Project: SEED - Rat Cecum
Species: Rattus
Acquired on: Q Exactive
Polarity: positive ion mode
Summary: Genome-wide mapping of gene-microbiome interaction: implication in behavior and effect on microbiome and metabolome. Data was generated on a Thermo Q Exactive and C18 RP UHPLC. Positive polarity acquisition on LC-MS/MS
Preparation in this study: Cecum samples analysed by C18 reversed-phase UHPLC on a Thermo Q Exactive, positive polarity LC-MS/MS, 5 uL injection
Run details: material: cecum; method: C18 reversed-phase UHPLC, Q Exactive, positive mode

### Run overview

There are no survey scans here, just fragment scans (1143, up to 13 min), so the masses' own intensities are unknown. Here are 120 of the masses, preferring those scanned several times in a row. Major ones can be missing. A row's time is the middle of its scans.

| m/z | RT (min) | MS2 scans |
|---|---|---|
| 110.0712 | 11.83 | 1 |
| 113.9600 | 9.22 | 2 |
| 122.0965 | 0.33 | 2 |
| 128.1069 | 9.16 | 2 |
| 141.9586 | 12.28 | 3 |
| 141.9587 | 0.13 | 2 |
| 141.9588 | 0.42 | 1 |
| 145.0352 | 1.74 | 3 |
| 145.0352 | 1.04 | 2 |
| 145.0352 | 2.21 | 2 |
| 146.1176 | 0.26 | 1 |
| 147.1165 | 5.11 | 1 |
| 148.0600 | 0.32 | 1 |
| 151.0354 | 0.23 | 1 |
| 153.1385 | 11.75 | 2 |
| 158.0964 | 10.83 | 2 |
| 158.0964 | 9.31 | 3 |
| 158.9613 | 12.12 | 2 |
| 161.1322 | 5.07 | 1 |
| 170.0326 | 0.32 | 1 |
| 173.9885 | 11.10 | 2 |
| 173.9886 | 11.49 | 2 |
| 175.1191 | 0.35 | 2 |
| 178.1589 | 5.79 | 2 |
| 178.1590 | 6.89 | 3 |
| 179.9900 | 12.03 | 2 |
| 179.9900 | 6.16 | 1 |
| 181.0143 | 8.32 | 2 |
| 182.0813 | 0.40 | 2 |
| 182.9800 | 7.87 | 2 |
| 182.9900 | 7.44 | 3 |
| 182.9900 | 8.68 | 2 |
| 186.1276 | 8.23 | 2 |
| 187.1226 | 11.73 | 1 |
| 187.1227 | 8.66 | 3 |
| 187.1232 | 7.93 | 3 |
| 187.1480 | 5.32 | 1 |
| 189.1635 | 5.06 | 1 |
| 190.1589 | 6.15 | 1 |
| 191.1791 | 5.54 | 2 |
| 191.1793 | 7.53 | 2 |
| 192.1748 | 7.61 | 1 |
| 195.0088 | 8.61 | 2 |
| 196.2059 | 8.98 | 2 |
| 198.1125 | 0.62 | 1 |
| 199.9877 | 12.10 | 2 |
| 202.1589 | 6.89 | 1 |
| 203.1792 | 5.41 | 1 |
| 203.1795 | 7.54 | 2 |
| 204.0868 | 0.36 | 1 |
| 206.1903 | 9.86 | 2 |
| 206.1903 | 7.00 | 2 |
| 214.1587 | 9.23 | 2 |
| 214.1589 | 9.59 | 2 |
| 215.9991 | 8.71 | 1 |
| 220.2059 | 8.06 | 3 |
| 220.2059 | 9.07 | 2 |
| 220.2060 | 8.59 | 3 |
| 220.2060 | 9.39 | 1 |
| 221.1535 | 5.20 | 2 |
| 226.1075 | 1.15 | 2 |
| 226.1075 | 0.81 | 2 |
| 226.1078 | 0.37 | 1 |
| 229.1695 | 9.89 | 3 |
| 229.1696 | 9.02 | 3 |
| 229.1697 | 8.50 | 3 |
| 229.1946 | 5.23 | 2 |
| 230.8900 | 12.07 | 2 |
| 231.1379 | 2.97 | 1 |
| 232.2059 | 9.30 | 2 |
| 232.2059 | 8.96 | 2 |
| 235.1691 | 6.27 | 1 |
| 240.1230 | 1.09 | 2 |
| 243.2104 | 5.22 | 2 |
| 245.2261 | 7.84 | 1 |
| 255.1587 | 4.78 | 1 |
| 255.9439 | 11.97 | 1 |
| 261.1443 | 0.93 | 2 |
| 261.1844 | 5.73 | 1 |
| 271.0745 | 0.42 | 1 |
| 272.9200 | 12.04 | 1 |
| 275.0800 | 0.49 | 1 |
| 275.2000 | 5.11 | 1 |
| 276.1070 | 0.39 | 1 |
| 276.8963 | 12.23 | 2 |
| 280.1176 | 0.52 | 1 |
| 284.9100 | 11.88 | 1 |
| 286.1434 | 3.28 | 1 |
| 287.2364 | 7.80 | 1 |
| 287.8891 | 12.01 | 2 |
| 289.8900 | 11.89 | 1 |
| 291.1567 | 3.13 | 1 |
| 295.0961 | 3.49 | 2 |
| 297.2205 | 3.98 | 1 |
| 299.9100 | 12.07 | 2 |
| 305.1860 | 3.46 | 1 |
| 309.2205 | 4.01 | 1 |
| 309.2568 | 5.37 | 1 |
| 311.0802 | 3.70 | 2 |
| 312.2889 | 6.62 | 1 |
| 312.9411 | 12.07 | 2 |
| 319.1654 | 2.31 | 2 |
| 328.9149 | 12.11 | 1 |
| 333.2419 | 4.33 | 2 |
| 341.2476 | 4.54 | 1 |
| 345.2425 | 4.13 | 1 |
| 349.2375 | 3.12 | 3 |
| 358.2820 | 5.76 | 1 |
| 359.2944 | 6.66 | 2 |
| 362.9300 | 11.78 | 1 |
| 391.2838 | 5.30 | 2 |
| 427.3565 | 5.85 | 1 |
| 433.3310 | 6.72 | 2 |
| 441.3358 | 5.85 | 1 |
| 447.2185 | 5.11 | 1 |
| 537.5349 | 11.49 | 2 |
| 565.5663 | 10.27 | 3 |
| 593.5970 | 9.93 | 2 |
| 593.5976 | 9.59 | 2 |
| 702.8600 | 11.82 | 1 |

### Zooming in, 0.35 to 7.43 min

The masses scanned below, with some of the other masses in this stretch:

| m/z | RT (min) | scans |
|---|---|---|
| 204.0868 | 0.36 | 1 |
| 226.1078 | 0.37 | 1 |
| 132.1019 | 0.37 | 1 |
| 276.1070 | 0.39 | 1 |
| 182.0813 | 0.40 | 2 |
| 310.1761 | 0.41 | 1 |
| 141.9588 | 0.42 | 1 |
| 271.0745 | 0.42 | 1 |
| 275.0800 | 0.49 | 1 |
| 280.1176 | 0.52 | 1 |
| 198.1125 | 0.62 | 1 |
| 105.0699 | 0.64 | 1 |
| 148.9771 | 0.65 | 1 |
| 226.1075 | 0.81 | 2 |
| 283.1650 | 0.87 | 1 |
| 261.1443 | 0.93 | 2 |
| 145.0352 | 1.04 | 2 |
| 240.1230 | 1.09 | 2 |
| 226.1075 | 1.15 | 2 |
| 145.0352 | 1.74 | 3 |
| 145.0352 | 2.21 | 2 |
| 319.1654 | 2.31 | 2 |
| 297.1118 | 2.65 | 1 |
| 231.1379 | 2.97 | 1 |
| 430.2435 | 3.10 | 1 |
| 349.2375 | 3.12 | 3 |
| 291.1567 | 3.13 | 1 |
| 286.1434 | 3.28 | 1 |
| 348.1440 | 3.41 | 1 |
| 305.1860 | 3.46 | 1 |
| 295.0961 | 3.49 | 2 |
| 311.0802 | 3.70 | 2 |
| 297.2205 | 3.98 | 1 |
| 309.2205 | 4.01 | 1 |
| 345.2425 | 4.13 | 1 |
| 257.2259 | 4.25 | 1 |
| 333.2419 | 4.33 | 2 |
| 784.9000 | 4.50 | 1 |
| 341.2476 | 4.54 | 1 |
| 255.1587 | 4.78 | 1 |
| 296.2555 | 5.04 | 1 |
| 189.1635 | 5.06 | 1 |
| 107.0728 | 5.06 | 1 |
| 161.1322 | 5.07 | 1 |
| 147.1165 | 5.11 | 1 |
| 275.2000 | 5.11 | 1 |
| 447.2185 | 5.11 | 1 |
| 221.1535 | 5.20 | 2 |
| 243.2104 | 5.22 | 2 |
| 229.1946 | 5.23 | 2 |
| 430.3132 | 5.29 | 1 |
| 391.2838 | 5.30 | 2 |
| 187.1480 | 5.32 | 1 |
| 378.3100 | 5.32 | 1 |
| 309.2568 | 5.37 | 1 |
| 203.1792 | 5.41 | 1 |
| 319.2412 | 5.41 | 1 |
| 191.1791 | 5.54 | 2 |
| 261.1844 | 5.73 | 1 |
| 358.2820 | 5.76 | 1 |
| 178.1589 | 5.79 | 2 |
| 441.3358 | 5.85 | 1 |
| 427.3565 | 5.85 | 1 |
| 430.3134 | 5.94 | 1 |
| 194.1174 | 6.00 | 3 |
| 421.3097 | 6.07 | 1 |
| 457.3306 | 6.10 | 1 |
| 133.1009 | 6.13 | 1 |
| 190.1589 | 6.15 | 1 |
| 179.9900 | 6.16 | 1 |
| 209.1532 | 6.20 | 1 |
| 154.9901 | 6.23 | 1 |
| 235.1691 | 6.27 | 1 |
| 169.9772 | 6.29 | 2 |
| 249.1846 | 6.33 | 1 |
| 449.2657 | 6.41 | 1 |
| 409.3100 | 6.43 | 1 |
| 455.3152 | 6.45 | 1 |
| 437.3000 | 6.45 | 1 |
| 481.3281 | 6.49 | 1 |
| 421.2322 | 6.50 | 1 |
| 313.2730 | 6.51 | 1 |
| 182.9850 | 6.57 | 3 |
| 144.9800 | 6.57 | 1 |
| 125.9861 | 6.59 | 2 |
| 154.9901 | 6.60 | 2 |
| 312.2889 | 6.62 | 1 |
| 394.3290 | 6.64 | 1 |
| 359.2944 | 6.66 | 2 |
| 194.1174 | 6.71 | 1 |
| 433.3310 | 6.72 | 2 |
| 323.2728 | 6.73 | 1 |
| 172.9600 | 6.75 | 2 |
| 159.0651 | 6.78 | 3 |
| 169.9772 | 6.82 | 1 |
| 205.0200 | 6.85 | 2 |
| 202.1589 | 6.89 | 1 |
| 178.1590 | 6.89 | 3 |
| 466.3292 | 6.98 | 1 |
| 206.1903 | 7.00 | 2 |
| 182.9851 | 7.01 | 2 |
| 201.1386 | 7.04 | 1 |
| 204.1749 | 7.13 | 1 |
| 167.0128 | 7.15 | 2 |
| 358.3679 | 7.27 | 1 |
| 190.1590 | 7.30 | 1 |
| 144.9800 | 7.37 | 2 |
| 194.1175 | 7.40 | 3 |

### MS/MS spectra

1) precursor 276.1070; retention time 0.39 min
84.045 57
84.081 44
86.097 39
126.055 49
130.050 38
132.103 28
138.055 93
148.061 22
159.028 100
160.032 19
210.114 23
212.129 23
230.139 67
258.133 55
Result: Tentatively N-Acetylmuramic Acid, CC(=O)NC1C(O)OC(CO)C(O)C1OC(C)C(=O)O (C11H19NO8, [M+H-H2O]+). A better scan would help confirm this.
Peak assignments:
- m/z 84.045 C4H6NO+ loss of C7H12O6
- m/z 84.081 C5H10N+ loss of C6H8O7
- m/z 86.097 C5H12N+ loss of C6H6O7
- m/z 126.055 C6H8NO2+ loss of C5H10O5
- m/z 130.050 C5H8NO3+ loss of C6H10O4
- m/z 132.103 C6H14NO2+ loss of C5H4O5
- m/z 138.055 C7H8NO2+ loss of C4H10O5
- m/z 148.061 C5H10NO4+ loss of C6H8O3
- m/z 159.028 C6H7O5+ loss of C5H11NO2
Structure candidates, most likely first:
- N-Acetylmuramic Acid, CC(=O)NC1C(O)OC(CO)C(O)C1OC(C)C(=O)O as [M+H-H2O]+, p=60%
- CC(O)=NC1C2OCC(O2)C(O)C1OC(C)C(=O)O as [M+H]+, p=14%
- other, p=26%

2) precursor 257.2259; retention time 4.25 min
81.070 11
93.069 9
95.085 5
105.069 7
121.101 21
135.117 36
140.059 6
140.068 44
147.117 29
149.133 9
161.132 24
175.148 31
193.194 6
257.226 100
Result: Fragments with one fitting formula: 161.132 C12H17+, 149.133 C11H17+, 147.117 C11H15+, 135.117 C10H15+, 121.101 C9H13+, 105.069 C8H9+, 95.085 C7H11+, 93.069 C7H9+, 81.070 C6H9+. Formula: undetermined. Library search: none.

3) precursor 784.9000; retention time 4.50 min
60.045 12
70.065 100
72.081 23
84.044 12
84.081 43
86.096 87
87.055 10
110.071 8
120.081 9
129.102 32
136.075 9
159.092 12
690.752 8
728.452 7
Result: Fragments with one fitting formula: 159.092 C10H11N2+, 129.102 C6H13N2O+, 120.081 C8H10N+, 110.071 C5H8N3+, 87.055 C3H7N2O+, 86.096 C5H12N+, 84.081 C5H10N+, 84.044 C4H6NO+, 72.081 C4H10N+, 70.065 C4H8N+, 60.045 C2H6NO+. Formula: undetermined. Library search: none.

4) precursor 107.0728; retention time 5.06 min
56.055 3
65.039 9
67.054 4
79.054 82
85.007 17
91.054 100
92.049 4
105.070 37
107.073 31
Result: Fragments with one fitting formula: 91.054 C7H7+, 79.054 C6H7+, 65.039 C5H5+. Formula: undetermined. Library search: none.

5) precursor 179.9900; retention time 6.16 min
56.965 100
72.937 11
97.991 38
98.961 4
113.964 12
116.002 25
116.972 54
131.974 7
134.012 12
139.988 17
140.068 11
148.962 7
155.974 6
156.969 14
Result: Reads as inorganic or metal-containing ion.

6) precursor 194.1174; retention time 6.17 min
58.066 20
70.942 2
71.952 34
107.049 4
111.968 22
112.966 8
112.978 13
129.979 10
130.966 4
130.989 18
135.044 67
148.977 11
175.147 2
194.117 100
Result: Likely formula C11H16NO2 ([M]+, ion C11H16NO2+).

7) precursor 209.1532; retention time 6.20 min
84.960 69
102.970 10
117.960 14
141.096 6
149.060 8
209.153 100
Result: Best ion formula, uncertain: C13H21O2+.

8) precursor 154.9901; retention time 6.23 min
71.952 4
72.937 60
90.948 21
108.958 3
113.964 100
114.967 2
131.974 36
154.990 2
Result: Reads as inorganic or metal-containing ion.

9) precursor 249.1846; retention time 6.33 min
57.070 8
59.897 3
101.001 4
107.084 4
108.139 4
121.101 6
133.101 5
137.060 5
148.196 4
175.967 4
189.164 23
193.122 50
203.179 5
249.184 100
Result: Likely formula C16H24O2 ([M+H]+, ion C16H25O2+).
Peak assignments:
- m/z 57.070 C4H9+ loss of C12H16O2
- m/z 121.101 C9H13+ loss of C7H12O2
- m/z 133.101 C10H13+ loss of C6H12O2
- m/z 137.060 C8H9O2+ loss of C8H16
- m/z 189.164 C14H21+ loss of C2H4O2
- m/z 193.122 C12H17O2+ loss of C4H8
- m/z 203.179 C15H23+ loss of CH2O2
- m/z 249.184 precursor

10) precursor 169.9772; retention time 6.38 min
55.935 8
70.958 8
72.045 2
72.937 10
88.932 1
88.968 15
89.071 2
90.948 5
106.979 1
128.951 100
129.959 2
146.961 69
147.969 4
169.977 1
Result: Reads as inorganic or metal-containing ion.

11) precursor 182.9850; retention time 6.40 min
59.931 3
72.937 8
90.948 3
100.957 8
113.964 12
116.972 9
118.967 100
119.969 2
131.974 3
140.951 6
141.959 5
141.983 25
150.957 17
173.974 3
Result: Reads as inorganic or metal-containing ion.

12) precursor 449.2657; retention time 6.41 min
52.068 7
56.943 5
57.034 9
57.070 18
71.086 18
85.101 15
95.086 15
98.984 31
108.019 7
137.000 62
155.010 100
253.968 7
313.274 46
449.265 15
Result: Best ion formula, uncertain: C22H42O7P+. Another ion of the same compound would help confirm this.
Peak assignments:
- m/z 57.034 C3H5O+
- m/z 57.070 C4H9+
- m/z 71.086 C5H11+
- m/z 85.101 C6H13+
- m/z 95.086 C7H11+
- m/z 98.984 H4O4P+
- m/z 137.000 C3H6O4P+
- m/z 155.010 C3H8O5P+
- m/z 313.274 C19H37O3+ loss of C3H5O4P
- m/z 449.265 precursor

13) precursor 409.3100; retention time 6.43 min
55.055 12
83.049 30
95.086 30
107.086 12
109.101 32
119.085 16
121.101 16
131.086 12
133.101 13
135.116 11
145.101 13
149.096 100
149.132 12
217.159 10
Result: Best ion formula, uncertain: C28H41O2+.
Peak assignments:
- m/z 55.055 C4H7+
- m/z 83.049 C5H7O+
- m/z 95.086 C7H11+
- m/z 107.086 C8H11+
- m/z 109.101 C8H13+
- m/z 119.085 C9H11+
- m/z 121.101 C9H13+
- m/z 131.086 C10H11+
- m/z 133.101 C10H13+
- m/z 135.116 C10H15+
- m/z 145.101 C11H13+
- m/z 149.096 C10H13O+
- m/z 149.132 C11H17+
- m/z 217.159 C15H21O+ loss of C13H20O

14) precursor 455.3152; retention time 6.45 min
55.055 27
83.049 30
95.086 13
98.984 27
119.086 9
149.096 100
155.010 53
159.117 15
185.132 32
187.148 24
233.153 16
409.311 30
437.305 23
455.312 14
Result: Best ion formula, uncertain: C29H43O4+.
Peak assignments:
- m/z 55.055 C4H7+
- m/z 83.049 C5H7O+
- m/z 95.086 C7H11+
- m/z 119.086 C9H11+
- m/z 149.096 C10H13O+
- m/z 159.117 C12H15+
- m/z 185.132 C14H17+
- m/z 187.148 C14H19+
- m/z 233.153 C15H21O2+
- m/z 409.311 C28H41O2+ loss of CH2O2
- m/z 437.305 C29H41O3+ loss of H2O
- m/z 455.312 precursor
Structure candidates for C29H42O4 [M+H]+, most likely first:
- CC1(C)CCC2(C(=O)O)CCC3C(=CC(=O)C4C3(C)CCC3C(C)(C)C(=O)CCC34C)C2C1, p=11%
- CC1C(=O)CCC2(C)C3=CC(=O)C4C5CC(C)(C)CCC5(C(=O)O)CCC4(C)C3(C)CCC12, p=4%
- other, p=85%

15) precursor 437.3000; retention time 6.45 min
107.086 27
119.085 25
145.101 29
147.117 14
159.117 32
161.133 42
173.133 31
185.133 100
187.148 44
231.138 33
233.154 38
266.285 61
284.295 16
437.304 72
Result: Best ion formula, uncertain: C27H42NaO3+. Another ion of the same compound would help confirm this.
Peak assignments:
- m/z 107.086 C8H11+
- m/z 119.085 C9H11+
- m/z 145.101 C11H13+
- m/z 147.117 C11H15+
- m/z 159.117 C12H15+
- m/z 161.133 C12H17+
- m/z 173.133 C13H17+
- m/z 185.133 C14H17+
- m/z 187.148 C14H19+
- m/z 231.138 C15H19O2+
- m/z 233.154 C15H21O2+
- m/z 437.304 precursor

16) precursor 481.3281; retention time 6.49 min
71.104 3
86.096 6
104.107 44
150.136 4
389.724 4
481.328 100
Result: Fragments with one fitting formula: 104.107 C5H14NO+, 86.096 C5H12N+. Formula: undetermined. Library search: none.

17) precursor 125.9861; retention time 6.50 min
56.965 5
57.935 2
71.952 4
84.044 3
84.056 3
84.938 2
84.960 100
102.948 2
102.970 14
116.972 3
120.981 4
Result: Reads as calcium adduct ion (CaC3H4NO2+).

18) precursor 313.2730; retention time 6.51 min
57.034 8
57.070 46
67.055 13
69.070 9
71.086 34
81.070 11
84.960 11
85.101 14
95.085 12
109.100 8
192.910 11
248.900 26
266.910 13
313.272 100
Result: Likely formula C19H36O3 ([M+H]+, ion C19H37O3+). A better scan would help confirm this.
Peak assignments:
- m/z 57.034 C3H5O+
- m/z 57.070 C4H9+
- m/z 67.055 C5H7+
- m/z 69.070 C5H9+
- m/z 71.086 C5H11+
- m/z 81.070 C6H9+
- m/z 85.101 C6H13+
- m/z 95.085 C7H11+
- m/z 109.100 C8H13+
- m/z 313.272 precursor

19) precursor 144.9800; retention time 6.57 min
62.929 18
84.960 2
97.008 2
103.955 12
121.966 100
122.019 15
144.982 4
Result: Reads as inorganic or metal-containing ion.

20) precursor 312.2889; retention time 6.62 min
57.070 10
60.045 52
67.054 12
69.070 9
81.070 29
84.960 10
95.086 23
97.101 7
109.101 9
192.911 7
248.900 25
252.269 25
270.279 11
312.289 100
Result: Tentatively the lipid Cer 19:0;O2 (C19H39NO3, [M+H-H2O]+).
Peak assignments:
- m/z 57.070 C4H9+
- m/z 60.045 C2H6NO+
- m/z 67.054 C5H7+
- m/z 69.070 C5H9+
- m/z 81.070 C6H9+
- m/z 95.086 C7H11+
- m/z 97.101 C7H13+
- m/z 109.101 C8H13+
- m/z 252.269 C17H34N+ loss of C2H4O2
- m/z 270.279 C17H36NO+ loss of C2H2O
- m/z 312.289 precursor

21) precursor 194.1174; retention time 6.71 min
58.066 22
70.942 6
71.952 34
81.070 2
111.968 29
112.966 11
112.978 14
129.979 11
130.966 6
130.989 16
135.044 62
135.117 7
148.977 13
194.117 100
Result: Likely formula C11H16NO2 ([M]+, ion C11H16NO2+).

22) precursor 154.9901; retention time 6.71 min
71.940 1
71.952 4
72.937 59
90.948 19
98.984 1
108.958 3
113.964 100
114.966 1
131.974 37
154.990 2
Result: Reads as inorganic or metal-containing ion.

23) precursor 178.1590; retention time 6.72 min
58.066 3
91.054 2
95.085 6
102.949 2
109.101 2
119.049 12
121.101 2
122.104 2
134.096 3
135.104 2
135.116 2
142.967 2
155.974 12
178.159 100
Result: Ion formula C12H20N+; adduct and structure open.

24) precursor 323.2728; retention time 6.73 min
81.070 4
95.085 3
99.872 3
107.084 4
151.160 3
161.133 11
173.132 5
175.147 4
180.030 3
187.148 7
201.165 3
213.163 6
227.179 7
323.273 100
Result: Best ion formula, uncertain: C24H35+.
Peak assignments:
- m/z 81.070 C6H9+
- m/z 95.085 C7H11+
- m/z 161.133 C12H17+ loss of C12H18
- m/z 173.132 C13H17+ loss of C11H18
- m/z 175.147 C13H19+ loss of C11H16
- m/z 187.148 C14H19+ loss of C10H16
- m/z 201.165 C15H21+ loss of C9H14
- m/z 213.163 C16H21+ loss of C8H14
- m/z 227.179 C17H23+ loss of C7H12
- m/z 323.273 precursor
Structure candidates for C24H34 [M+H]+, most likely first:
- Cc1c(C)c(C)c(CCc2c(C)c(C)c(C)c(C)c2C)c(C)c1C, p=11%
- other, p=89%

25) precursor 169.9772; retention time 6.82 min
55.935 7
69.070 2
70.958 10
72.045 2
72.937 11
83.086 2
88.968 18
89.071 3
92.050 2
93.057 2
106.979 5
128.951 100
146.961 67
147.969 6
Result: Reads as inorganic or metal-containing ion.

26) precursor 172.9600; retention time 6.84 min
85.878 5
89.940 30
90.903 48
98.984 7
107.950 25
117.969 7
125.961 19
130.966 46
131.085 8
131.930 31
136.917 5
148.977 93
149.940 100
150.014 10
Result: Reads as inorganic or metal-containing ion.

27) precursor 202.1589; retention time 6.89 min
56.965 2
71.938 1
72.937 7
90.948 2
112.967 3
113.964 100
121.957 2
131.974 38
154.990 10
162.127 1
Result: Reads as inorganic or metal-containing ion.

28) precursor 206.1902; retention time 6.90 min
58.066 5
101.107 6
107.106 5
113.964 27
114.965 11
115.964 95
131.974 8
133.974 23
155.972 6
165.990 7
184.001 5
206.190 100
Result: Fragments with one fitting formula: 58.066 C3H8N+. Formula: undetermined. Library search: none.

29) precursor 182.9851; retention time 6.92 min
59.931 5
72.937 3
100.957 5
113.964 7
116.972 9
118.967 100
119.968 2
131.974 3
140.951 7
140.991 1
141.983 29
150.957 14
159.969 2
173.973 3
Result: Reads as inorganic or metal-containing ion.

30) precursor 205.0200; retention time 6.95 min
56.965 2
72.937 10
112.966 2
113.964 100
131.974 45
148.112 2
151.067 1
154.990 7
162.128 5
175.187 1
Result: Reads as inorganic or metal-containing ion.

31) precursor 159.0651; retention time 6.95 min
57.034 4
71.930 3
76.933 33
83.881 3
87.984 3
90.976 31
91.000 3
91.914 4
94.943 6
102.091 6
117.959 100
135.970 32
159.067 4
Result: Reads as inorganic or metal-containing ion.

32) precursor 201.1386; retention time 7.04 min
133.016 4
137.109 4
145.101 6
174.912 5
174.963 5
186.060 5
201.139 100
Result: Best ion formula, uncertain: C13H17N2+.

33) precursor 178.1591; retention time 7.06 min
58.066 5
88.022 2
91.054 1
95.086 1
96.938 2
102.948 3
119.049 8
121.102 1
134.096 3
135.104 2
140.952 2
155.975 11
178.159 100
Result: Best ion formula, uncertain: C12H20N+.

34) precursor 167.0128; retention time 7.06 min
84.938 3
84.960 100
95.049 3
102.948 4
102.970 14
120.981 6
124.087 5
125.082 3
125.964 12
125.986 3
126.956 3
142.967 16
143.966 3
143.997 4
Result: Reads as inorganic or metal-containing ion.

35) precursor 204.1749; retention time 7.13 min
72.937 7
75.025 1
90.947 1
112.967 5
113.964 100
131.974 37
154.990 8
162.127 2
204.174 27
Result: Best ion formula, uncertain: C14H22N+. The call may need more than this one scan. Much of the strong signal is not assigned to this ion.

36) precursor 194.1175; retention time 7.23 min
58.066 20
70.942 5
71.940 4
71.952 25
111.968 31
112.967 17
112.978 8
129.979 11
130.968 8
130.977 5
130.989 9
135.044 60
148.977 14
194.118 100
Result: Likely formula C11H16NO2 ([M]+, ion C11H16NO2+).

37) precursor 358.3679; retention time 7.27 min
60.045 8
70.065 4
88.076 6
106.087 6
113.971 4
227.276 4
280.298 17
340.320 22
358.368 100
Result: Ion formula C22H48NO2+; adduct and structure open. A better scan would help confirm this.
Peak assignments:
- m/z 60.045 C2H6NO+
- m/z 70.065 C4H8N+
- m/z 88.076 C4H10NO+
- m/z 106.087 C4H12NO2+
- m/z 280.298 C19H38N+
- m/z 358.368 precursor
Structure candidates for C22H44O2 [M+NH4]+, most likely first:
- behenic-acid, CCCCCCCCCCCCCCCCCCCCCC(=O)O, p=23%
- other, p=77%

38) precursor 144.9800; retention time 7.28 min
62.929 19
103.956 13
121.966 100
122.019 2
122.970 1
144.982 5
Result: Reads as inorganic or metal-containing ion. A better scan would help confirm this.

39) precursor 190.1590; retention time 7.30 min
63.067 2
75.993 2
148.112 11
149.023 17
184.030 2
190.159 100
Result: Best ion formula, uncertain: C13H20N+.

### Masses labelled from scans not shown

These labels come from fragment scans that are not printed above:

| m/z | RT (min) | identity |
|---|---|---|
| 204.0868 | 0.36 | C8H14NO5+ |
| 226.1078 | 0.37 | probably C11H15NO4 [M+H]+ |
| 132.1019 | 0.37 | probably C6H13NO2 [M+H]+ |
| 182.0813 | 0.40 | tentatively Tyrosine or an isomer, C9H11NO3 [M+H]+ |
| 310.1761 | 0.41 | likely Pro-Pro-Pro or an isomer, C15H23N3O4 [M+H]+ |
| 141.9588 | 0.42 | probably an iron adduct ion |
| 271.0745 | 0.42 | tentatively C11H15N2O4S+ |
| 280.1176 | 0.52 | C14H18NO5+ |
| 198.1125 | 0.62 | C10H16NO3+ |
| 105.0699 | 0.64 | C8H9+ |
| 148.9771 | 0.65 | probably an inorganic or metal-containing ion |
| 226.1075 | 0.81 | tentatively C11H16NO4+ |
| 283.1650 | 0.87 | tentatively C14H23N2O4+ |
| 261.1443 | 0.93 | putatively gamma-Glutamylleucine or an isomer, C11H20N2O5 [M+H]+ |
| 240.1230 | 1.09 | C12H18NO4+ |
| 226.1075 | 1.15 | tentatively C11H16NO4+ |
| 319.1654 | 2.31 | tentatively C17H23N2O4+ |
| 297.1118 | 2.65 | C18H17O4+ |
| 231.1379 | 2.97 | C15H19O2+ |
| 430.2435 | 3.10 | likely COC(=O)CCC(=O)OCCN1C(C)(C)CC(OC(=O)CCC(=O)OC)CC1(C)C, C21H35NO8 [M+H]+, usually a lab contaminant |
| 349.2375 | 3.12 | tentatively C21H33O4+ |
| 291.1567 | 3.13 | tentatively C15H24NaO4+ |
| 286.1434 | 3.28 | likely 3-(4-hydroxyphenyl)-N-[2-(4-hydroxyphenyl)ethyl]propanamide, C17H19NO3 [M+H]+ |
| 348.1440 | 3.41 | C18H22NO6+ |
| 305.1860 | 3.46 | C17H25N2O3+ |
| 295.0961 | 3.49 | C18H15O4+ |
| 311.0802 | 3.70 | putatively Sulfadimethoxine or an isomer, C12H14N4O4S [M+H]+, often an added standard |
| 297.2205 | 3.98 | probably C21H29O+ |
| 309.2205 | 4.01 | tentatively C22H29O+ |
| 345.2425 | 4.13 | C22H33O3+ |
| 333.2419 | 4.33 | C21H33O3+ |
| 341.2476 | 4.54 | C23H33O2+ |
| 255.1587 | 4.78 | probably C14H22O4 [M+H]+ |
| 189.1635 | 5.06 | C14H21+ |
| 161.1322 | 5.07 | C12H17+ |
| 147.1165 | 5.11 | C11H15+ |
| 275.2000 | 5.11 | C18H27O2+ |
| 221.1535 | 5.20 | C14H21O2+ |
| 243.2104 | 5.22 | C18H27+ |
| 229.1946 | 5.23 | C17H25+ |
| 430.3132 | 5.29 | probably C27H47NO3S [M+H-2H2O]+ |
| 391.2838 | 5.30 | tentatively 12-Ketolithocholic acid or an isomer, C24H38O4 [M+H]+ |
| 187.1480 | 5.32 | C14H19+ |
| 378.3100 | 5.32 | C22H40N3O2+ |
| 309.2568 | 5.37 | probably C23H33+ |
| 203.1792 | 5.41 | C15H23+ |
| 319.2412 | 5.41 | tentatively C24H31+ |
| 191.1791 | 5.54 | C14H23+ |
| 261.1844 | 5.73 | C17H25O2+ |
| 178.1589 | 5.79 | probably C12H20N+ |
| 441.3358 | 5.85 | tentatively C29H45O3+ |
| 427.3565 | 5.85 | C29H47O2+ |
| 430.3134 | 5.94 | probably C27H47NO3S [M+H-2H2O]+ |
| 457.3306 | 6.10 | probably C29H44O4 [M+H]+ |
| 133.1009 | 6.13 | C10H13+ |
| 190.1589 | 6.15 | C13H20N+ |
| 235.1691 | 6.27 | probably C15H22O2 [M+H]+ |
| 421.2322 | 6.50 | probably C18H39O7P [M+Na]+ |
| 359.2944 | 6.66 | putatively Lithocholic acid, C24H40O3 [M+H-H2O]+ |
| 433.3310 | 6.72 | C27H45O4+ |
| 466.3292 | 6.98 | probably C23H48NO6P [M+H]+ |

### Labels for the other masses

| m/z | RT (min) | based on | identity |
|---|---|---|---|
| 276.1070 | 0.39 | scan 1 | tentatively N-Acetylmuramic Acid, C11H19NO8 [M+H-H2O]+ |
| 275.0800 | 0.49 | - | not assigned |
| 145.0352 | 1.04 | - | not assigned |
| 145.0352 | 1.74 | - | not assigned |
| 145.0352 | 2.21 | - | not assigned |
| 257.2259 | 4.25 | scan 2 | not assigned |
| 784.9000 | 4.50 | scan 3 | not assigned |
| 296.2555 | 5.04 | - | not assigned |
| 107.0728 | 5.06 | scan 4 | not assigned |
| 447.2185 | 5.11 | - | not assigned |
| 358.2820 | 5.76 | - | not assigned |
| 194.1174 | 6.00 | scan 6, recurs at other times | probably C11H16NO2 [M]+ (perhaps background, or a peak's tail) |
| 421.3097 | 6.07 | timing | probably [M+H-2H2O]+ of the molecule that gives 457.3306 (C29H44O4) |
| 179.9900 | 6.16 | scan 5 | probably an inorganic or metal-containing ion |
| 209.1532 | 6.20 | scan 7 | tentatively C13H21O2+ |
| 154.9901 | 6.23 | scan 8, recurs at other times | probably an inorganic or metal-containing ion (perhaps background, or a peak's tail) |
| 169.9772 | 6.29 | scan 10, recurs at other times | probably an inorganic or metal-containing ion (perhaps background, or a peak's tail) |
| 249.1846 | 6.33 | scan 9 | probably C16H24O2 [M+H]+ |
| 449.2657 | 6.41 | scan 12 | tentatively C22H42O7P+ |
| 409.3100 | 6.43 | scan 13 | tentatively C28H41O2+ |
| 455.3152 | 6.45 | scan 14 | tentatively C29H43O4+ |
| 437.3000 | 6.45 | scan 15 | tentatively C27H42NaO3+ |
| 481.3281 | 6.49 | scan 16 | not assigned |
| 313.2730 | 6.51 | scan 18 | probably C19H36O3 [M+H]+ |
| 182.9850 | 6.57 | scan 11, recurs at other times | probably an inorganic or metal-containing ion (perhaps background, or a peak's tail) |
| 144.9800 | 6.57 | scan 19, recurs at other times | probably an inorganic or metal-containing ion (perhaps background, or a peak's tail) |
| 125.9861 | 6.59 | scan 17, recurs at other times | probably a calcium adduct ion (perhaps background, or a peak's tail) |
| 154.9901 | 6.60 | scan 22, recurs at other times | probably an inorganic or metal-containing ion (perhaps background, or a peak's tail) |
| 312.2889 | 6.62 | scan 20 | tentatively Cer 19:0;O2, C19H39NO3 [M+H-H2O]+ |
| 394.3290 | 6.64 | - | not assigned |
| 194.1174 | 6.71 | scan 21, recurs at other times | probably C11H16NO2 [M]+ (perhaps background, or a peak's tail) |
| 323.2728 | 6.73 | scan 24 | tentatively C24H35+ |
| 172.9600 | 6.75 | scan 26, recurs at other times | probably an inorganic or metal-containing ion (perhaps background, or a peak's tail) |
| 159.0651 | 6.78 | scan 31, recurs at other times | probably an inorganic or metal-containing ion (perhaps background, or a peak's tail) |
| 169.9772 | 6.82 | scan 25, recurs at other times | probably an inorganic or metal-containing ion (perhaps background, or a peak's tail) |
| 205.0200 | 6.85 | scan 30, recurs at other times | probably an inorganic or metal-containing ion (perhaps background, or a peak's tail) |
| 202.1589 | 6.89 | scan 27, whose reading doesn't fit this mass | not assigned |
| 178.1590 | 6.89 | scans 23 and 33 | probably C12H20N+ |
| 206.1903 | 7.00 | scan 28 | not assigned |
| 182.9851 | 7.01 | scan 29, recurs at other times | probably an inorganic or metal-containing ion (perhaps background, or a peak's tail) |
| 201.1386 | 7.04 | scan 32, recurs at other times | tentatively C13H17N2+ (perhaps background, or a peak's tail) |
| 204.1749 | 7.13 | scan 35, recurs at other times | tentatively C14H22N+ (the spectrum may be mixed) (perhaps background, or a peak's tail) |
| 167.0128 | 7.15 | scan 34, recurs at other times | probably an inorganic or metal-containing ion (perhaps background, or a peak's tail) |
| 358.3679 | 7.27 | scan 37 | probably C22H48NO2+ |
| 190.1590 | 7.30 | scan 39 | tentatively C13H20N+ |
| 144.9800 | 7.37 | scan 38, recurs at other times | probably an inorganic or metal-containing ion (perhaps background, or a peak's tail) |
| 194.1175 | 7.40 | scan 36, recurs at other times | probably C11H16NO2 [M]+ (perhaps background, or a peak's tail) |

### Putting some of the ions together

- At 6.10 min, 2 masses probably come from one molecule, C29H44O4: 457.3306 [M+H]+ and 421.3097 [M+H-2H2O]+.